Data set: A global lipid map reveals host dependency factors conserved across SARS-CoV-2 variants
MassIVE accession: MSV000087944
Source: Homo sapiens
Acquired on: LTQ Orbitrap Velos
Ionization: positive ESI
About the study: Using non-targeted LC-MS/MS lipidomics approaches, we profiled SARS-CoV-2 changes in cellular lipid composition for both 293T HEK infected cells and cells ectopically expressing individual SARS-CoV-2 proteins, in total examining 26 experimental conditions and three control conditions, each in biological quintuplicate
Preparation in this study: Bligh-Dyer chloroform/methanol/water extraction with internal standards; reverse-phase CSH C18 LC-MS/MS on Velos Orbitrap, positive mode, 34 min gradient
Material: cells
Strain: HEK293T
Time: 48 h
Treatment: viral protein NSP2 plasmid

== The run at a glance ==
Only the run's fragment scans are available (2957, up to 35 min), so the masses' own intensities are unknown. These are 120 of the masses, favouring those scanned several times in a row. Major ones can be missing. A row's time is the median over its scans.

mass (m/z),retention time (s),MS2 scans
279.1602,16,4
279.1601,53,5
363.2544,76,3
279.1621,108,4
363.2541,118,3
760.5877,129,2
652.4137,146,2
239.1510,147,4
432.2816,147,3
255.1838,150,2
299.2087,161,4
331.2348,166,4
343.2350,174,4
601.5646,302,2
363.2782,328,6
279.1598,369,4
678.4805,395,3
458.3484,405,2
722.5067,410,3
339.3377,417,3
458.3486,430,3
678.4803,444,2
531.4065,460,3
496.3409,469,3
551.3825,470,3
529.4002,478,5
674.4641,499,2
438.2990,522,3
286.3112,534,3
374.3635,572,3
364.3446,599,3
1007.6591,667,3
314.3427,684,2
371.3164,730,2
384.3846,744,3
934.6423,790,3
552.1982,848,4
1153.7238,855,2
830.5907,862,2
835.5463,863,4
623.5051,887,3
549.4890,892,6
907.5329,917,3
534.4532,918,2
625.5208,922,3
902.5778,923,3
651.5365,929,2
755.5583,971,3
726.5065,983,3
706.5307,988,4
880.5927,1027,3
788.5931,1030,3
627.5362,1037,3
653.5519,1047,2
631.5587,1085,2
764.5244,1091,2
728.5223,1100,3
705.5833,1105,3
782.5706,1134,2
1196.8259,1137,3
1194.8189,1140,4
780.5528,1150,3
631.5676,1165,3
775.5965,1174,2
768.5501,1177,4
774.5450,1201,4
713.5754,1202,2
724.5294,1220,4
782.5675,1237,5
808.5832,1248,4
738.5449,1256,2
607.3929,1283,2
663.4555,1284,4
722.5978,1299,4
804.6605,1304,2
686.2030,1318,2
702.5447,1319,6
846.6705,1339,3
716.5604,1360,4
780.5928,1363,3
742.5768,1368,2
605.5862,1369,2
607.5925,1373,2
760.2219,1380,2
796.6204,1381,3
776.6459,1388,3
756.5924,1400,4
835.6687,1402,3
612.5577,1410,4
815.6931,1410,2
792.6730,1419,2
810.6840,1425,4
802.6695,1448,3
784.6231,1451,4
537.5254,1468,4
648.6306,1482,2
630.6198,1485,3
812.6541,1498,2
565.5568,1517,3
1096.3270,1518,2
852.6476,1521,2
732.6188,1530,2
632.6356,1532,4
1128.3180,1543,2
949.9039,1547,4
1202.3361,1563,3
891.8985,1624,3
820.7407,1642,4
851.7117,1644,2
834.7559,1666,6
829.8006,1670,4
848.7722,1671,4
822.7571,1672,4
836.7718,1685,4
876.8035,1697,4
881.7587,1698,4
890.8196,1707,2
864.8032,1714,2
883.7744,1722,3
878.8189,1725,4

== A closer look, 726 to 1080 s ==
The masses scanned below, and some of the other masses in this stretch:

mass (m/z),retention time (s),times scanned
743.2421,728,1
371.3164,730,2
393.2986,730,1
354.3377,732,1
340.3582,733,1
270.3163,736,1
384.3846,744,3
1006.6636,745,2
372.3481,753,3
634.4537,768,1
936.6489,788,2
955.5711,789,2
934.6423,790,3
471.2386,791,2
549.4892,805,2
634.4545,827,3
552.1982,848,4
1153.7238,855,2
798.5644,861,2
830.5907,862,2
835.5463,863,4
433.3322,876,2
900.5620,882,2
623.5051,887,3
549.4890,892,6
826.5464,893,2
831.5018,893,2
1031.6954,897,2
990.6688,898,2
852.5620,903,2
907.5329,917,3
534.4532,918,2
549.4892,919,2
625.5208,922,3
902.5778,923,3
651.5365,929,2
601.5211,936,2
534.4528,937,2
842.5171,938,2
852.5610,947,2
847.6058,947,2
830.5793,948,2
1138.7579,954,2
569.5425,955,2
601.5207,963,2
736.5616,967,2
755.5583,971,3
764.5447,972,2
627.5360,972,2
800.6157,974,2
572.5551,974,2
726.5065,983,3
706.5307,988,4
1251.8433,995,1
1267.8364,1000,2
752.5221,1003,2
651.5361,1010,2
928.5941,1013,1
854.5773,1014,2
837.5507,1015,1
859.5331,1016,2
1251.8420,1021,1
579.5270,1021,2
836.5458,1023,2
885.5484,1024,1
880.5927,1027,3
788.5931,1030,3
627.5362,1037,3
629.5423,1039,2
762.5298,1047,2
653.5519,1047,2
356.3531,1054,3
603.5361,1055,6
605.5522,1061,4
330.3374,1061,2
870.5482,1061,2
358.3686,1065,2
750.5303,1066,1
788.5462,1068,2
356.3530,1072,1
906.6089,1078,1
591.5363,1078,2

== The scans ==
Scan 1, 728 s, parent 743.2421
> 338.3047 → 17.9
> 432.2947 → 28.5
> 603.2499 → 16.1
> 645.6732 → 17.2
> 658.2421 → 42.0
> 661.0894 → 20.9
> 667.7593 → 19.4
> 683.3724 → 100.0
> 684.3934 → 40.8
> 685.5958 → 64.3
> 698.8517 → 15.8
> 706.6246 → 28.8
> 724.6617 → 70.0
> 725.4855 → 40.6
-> Ion formula probably C33H43O19+. A better scan would help confirm this. Much of the strong signal is not assigned to this ion.

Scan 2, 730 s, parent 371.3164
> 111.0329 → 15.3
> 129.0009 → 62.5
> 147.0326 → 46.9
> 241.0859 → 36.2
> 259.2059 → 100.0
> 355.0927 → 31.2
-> The ion is C22H43O4+. A better scan would help confirm this. Much of the strong signal is not assigned to this ion.

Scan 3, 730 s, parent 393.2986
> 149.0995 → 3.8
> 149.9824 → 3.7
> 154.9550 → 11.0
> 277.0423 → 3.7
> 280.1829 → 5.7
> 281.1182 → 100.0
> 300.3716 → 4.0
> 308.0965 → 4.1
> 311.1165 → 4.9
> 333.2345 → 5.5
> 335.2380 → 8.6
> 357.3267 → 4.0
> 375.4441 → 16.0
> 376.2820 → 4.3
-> The ion is C22H42NaO4+. This ion alone may not settle the call. Much of the strong signal is not assigned to this ion.

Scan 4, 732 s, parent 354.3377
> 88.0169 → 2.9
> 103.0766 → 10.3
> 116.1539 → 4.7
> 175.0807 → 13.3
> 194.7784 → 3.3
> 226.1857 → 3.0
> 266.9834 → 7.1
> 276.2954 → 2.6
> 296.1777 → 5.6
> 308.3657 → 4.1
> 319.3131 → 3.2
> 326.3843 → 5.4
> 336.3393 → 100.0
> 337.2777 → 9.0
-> Ion formula probably C22H44NO2+. A better scan would help confirm this. Much of the strong signal is not assigned to this ion.

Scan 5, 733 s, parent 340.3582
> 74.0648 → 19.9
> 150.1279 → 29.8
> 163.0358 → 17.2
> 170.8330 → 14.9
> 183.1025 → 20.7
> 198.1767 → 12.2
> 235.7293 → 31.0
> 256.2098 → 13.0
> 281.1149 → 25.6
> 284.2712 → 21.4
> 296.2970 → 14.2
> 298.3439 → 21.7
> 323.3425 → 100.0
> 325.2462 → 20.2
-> Ion formula probably C22H46NO+. A better scan would help confirm this. Much of the strong signal is not assigned to this ion.

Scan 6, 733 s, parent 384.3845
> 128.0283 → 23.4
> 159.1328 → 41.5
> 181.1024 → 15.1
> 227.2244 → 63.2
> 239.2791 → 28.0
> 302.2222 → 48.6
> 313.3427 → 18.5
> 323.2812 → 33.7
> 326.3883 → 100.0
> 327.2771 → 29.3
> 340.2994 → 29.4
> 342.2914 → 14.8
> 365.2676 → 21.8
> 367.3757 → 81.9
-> Ion formula probably C24H50NO2+. Much of the strong signal is not assigned to this ion.

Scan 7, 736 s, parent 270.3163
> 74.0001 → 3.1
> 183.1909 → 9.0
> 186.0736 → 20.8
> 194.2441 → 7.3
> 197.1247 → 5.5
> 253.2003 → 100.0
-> Ion formula probably C18H40N+. Much of the strong signal is not assigned to this ion.

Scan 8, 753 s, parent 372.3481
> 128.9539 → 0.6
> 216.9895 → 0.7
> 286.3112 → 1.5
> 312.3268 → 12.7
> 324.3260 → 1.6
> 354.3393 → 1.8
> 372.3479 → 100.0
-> The ion is C22H46NO3+.
Candidates for C22H45NO3 [M+H]+, with the chance of each:
24% N,N-bis(2-hydroxyethyl)octadec-9-en-1-amine oxide, CCCCCCCCC=CCCCCCCCC[N+]([O-])(CCO)CCO
76% other
Peak assignments:
286.3112 C18H40NO+ loss of C4H6O2
312.3268 C20H42NO+ loss of C2H4O2
372.3479 C22H46NO3+ (precursor)

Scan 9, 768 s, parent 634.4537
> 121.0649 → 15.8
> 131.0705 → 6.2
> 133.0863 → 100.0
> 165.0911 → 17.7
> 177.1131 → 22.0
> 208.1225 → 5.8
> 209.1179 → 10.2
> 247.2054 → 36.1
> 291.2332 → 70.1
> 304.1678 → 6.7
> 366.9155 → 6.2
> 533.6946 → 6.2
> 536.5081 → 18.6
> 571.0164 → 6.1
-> Nonoxynol-9, CCCCCCCCCc1ccc(OCCOCCOCCOCCOCCOCCOCCOCCOCCO)cc1 or a close isomer (C33H60O10, [M+NH4]+). Class: Phenol ethers.
Candidates for C33H60O10 [M+NH4]+, with the chance of each:
32% Nonoxynol-9, CCCCCCCCCc1ccc(OCCOCCOCCOCCOCCOCCOCCOCCOCCO)cc1
6% CCC(C)CC(C)(CC)c1ccc(OCCOCCOCCOCCOCCOCCOCCOCCOCCO)cc1
5% CCC(C)CCC(CC)c1ccc(OCCOCCOCCOCCOCCOCCOCCOCCOCCO)cc1
4% CCCCCCC(C)(C)c1ccc(OCCOCCOCCOCCOCCOCCOCCOCCOCCO)cc1
53% other
Peak assignments:
121.0649 C8H9O+
131.0705 C6H11O3+
133.0863 C6H13O3+
165.0911 C10H13O2+
177.1131 C8H17O4+
209.1179 C12H17O3+
247.2054 C17H27O+
291.2332 C19H31O2+

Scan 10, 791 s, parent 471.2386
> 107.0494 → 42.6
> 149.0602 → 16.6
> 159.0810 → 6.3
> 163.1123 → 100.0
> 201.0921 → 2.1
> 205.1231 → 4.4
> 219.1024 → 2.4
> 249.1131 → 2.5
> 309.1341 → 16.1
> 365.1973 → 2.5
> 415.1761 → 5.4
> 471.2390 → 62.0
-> The ion is C27H35O7+.
Peak assignments:
107.0494 C7H7O+
149.0602 C9H9O2+
159.0810 C11H11O+
163.1123 C11H15O+
205.1231 C13H17O2+
309.1341 C16H21O6+
415.1761 C23H27O7+ loss of C4H8
471.2390 C27H35O7+ (precursor)

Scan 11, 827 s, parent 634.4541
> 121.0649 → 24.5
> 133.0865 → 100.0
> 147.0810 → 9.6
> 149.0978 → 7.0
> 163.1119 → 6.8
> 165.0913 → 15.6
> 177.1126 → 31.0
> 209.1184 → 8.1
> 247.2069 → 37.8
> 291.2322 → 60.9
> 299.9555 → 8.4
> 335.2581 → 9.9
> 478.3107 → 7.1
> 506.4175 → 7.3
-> Nonoxynol-9, CCCCCCCCCc1ccc(OCCOCCOCCOCCOCCOCCOCCOCCOCCO)cc1 or a close isomer (C33H60O10, [M+NH4]+). Class: Phenol ethers.
Candidates for C33H60O10 [M+NH4]+, with the chance of each:
32% Nonoxynol-9, CCCCCCCCCc1ccc(OCCOCCOCCOCCOCCOCCOCCOCCOCCO)cc1
6% CCC(C)CC(C)(CC)c1ccc(OCCOCCOCCOCCOCCOCCOCCOCCOCCO)cc1
5% CCC(C)CCC(CC)c1ccc(OCCOCCOCCOCCOCCOCCOCCOCCOCCO)cc1
4% CCCCCCC(C)(C)c1ccc(OCCOCCOCCOCCOCCOCCOCCOCCOCCO)cc1
53% other
Peak assignments:
121.0649 C8H9O+
133.0865 C6H13O3+
147.0810 C10H11O+
163.1119 C11H15O+
165.0913 C10H13O2+
177.1126 C8H17O4+
209.1184 C12H17O3+
247.2069 C17H27O+
291.2322 C19H31O2+
335.2581 C21H35O3+

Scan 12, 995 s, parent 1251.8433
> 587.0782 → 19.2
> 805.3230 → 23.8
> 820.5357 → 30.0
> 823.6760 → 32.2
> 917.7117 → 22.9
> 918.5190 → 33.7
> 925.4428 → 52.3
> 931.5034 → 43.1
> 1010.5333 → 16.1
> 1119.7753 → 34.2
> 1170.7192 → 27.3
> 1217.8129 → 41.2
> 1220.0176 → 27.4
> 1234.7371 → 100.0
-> Ion formula probably C63H112N12NaO12+. This ion alone may not settle the call. Much of the strong signal is not assigned to this ion.

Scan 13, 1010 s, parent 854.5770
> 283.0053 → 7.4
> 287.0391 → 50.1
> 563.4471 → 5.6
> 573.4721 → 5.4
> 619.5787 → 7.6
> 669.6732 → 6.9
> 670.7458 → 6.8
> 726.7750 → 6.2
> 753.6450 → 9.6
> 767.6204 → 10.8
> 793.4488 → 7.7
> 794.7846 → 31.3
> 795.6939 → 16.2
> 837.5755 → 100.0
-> Ion formula probably C43H85NO13P+. A better scan would help confirm this.

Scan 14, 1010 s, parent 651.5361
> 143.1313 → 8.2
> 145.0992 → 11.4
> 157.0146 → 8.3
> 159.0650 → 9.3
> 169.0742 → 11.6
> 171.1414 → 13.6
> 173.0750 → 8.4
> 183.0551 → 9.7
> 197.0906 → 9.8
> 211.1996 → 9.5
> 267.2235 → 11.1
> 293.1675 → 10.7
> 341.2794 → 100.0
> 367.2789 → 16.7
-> Ion formula probably C43H71O4+. A better scan would help confirm this. Much of the strong signal is not assigned to this ion.

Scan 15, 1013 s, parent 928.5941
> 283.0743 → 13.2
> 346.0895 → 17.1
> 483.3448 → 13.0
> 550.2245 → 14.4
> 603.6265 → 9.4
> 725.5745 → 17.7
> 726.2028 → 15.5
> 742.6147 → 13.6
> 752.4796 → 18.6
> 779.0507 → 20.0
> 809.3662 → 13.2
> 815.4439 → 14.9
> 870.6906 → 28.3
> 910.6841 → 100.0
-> Ion formula probably C49H87NO13P+. A better scan would help confirm this.

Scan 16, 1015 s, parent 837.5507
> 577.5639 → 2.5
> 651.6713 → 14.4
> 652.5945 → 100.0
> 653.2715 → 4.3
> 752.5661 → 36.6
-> Probably PI 34:1, C43H81O13P, as [M+H]+. This ion alone may not settle the call.

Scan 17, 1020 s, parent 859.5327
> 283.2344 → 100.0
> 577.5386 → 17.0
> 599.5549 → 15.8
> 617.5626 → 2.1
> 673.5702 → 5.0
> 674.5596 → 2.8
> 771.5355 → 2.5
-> Elutes with scan 16, and together they fit one molecule, C43H81O13P, as [M+H]+ there and [M+Na]+ here. That would make the ion C43H81NaO13P+.

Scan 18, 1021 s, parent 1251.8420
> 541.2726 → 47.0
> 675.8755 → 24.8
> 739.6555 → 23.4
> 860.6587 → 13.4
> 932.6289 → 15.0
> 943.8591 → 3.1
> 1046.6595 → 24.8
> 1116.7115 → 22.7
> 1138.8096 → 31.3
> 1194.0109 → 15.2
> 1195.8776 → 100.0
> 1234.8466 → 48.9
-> Ion formula probably C63H112N12NaO12+. This ion alone may not settle the call.

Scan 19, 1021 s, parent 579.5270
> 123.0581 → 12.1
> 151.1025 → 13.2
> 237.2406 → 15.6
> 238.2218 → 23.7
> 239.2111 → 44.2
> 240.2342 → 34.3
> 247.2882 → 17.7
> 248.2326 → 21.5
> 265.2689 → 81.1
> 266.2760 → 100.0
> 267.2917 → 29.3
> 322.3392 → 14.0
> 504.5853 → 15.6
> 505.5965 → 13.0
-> Ion formula probably C37H69O4+. What was isolated is the M+2 isotope of that ion.

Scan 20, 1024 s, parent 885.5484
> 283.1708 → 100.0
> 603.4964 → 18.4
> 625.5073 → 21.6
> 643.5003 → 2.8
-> Ion formula probably C45H83NaO13P+. A better scan would help confirm this.
Peak assignments:
283.1708 C19H23O2+
603.4964 C36H68NaO5+
625.5073 C37H69O7+

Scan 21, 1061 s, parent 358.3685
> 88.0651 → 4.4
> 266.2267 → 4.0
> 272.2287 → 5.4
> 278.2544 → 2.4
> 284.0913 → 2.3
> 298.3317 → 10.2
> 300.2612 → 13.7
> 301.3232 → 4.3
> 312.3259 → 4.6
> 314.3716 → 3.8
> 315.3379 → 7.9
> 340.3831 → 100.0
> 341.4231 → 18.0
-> The ion is C22H48NO2+. A better scan would help confirm this. Much of the strong signal is not assigned to this ion.

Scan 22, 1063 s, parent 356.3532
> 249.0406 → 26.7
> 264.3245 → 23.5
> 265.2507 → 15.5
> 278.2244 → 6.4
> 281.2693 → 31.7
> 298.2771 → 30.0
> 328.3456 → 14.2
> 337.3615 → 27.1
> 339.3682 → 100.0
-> Ion formula probably C22H46NO2+. Much of the strong signal is not assigned to this ion.

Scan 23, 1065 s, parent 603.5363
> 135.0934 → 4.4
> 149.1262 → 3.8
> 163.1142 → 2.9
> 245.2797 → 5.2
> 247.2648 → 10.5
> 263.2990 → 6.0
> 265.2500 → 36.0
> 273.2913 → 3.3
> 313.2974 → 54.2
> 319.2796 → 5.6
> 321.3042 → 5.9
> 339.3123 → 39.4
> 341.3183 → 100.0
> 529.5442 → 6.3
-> Ion formula probably C39H71O4+. A better scan would help confirm this.

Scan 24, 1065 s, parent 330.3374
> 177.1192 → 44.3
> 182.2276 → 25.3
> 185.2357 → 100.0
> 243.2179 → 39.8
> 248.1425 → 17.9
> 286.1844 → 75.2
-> Ion formula probably C20H44NO2+. Much of the strong signal is not assigned to this ion.

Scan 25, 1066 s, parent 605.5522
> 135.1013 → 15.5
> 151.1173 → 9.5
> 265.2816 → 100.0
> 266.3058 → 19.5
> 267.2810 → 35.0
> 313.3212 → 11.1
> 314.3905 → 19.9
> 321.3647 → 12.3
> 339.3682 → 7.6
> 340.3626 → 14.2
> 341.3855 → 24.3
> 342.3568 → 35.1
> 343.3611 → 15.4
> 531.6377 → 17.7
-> Ion formula probably C39H73O4+. A better scan would help confirm this. Much of the strong signal is not assigned to this ion.

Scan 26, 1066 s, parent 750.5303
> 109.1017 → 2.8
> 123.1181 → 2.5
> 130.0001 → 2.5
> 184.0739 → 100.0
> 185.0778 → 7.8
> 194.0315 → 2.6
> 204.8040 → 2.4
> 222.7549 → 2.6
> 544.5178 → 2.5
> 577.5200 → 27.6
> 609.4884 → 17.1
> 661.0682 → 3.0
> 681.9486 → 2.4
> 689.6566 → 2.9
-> [M+H]+ of PS 33:0, C39H76NO10P.
Peak assignments:
184.0739 C5H15NO4P+
577.5200 C37H69O4+
609.4884 C33H70O7P+

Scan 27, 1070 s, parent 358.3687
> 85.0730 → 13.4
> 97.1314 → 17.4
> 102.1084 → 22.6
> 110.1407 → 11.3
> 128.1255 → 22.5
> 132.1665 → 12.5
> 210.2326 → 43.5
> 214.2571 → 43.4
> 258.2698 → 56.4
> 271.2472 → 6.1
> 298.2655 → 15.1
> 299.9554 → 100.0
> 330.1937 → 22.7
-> Ion formula probably C22H48NO2+. Much of the strong signal is not assigned to this ion.

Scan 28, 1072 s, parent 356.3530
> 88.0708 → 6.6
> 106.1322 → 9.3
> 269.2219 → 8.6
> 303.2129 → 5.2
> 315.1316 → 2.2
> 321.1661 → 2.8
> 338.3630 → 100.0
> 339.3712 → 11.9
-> Ion formula probably C22H46NO2+. Much of the strong signal is not assigned to this ion.

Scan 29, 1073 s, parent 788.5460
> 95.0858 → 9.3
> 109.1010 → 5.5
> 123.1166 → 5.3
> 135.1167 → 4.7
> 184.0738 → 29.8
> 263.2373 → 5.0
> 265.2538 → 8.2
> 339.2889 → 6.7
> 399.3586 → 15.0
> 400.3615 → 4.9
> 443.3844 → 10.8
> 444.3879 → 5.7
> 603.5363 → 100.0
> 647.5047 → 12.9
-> Ion C42H79NO10P+, likely [M+H]+ of C42H78NO10P; structure open. Class: Glycerophospholipids.
Peak assignments:
95.0858 C7H11+
109.1010 C8H13+
123.1166 C9H15+
135.1167 C10H15+
184.0738 C5H15NO4P+
263.2373 C18H31O+
265.2538 C18H33O+
603.5363 C39H71O4+
647.5047 C36H72O7P+

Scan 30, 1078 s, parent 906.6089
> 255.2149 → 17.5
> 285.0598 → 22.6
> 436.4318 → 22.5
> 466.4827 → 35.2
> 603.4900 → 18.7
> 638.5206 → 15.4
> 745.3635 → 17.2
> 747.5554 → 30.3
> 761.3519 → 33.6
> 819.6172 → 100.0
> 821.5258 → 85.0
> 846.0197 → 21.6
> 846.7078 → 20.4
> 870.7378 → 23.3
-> Ion formula probably C47H89NO13P+. A better scan would help confirm this.

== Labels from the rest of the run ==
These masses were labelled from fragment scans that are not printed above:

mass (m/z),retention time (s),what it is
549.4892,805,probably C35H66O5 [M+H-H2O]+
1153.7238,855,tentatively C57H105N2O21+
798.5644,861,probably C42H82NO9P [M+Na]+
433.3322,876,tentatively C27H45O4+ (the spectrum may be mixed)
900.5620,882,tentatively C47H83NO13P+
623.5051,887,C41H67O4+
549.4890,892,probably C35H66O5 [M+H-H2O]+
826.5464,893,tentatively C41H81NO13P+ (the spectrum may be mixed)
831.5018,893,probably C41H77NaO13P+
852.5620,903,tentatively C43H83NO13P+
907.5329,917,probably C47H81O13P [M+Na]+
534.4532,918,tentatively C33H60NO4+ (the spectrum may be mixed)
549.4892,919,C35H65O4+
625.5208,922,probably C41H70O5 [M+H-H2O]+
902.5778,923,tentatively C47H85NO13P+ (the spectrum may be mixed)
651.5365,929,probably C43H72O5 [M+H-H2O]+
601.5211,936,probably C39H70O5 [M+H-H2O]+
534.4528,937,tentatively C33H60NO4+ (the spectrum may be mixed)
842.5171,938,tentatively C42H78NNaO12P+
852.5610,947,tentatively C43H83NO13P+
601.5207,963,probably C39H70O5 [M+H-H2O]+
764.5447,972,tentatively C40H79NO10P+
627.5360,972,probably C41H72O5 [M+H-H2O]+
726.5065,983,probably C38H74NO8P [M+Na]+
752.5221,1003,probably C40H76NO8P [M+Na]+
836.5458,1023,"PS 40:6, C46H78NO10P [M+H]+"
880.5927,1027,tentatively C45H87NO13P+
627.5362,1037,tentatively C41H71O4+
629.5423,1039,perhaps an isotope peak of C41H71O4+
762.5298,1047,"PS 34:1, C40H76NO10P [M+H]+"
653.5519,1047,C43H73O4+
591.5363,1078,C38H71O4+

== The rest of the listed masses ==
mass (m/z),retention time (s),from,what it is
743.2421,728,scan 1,tentatively C33H43O19+ (the spectrum may be mixed)
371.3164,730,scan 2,probably C22H43O4+ (the spectrum may be mixed)
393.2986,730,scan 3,probably C22H42NaO4+ (the spectrum may be mixed)
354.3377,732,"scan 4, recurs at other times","tentatively C22H44NO2+ (the spectrum may be mixed) (perhaps background, or a peak's tail)"
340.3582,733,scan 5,tentatively C22H46NO+ (the spectrum may be mixed)
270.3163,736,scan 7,tentatively C18H40N+ (the spectrum may be mixed)
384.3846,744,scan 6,tentatively C24H50NO2+ (the spectrum may be mixed)
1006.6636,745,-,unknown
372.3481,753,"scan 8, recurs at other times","C22H46NO3+ (perhaps background, or a peak's tail)"
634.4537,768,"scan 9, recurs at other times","Nonoxynol-9 or an isomer, C33H60O10 [M+NH4]+, usually a lab contaminant (perhaps background, or a peak's tail)"
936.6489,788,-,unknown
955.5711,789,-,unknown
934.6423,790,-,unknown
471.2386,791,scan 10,C27H35O7+
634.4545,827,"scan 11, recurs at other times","Nonoxynol-9 or an isomer, C33H60O10 [M+NH4]+, usually a lab contaminant (perhaps background, or a peak's tail)"
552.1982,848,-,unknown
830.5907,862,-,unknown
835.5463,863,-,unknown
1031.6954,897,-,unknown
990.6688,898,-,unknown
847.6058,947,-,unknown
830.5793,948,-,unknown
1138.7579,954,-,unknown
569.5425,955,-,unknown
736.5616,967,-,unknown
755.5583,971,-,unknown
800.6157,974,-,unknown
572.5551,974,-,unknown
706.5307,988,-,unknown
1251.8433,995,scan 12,tentatively C63H112N12NaO12+ (the spectrum may be mixed)
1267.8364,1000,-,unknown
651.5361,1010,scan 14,tentatively C43H71O4+ (the spectrum may be mixed)
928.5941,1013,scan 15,tentatively C49H87NO13P+
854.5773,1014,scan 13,tentatively C43H85NO13P+
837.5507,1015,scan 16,"likely PI 34:1, C43H81O13P [M+H]+"
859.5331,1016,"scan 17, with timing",probably [M+Na]+ of the molecule that gives 837.5507 (likely PI 34:1)
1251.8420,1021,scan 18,tentatively C63H112N12NaO12+
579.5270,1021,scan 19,perhaps an isotope peak of C37H69O4+
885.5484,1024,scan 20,tentatively C45H83NaO13P+
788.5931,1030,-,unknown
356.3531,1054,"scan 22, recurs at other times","tentatively C22H46NO2+ (the spectrum may be mixed) (perhaps background, or a peak's tail)"
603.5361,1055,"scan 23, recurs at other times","tentatively C39H71O4+ (perhaps background, or a peak's tail)"
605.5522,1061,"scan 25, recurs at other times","tentatively C39H73O4+ (the spectrum may be mixed) (perhaps background, or a peak's tail)"
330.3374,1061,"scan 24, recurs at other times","tentatively C20H44NO2+ (the spectrum may be mixed) (perhaps background, or a peak's tail)"
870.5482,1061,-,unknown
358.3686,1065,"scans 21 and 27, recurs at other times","probably C22H48NO2+ (the spectrum may be mixed) (perhaps background, or a peak's tail)"
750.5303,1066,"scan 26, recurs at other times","PS 33:0, C39H76NO10P [M+H]+ (perhaps background, or a peak's tail)"
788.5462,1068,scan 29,probably C42H78NO10P [M+H]+
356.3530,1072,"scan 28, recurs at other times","tentatively C22H46NO2+ (the spectrum may be mixed) (perhaps background, or a peak's tail)"
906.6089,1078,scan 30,tentatively C47H89NO13P+

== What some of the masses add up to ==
- At 1015 s, 2 masses probably come from one molecule, likely PI 34:1 (C43H81O13P): 837.5507 [M+H]+ and 859.5331 [M+Na]+.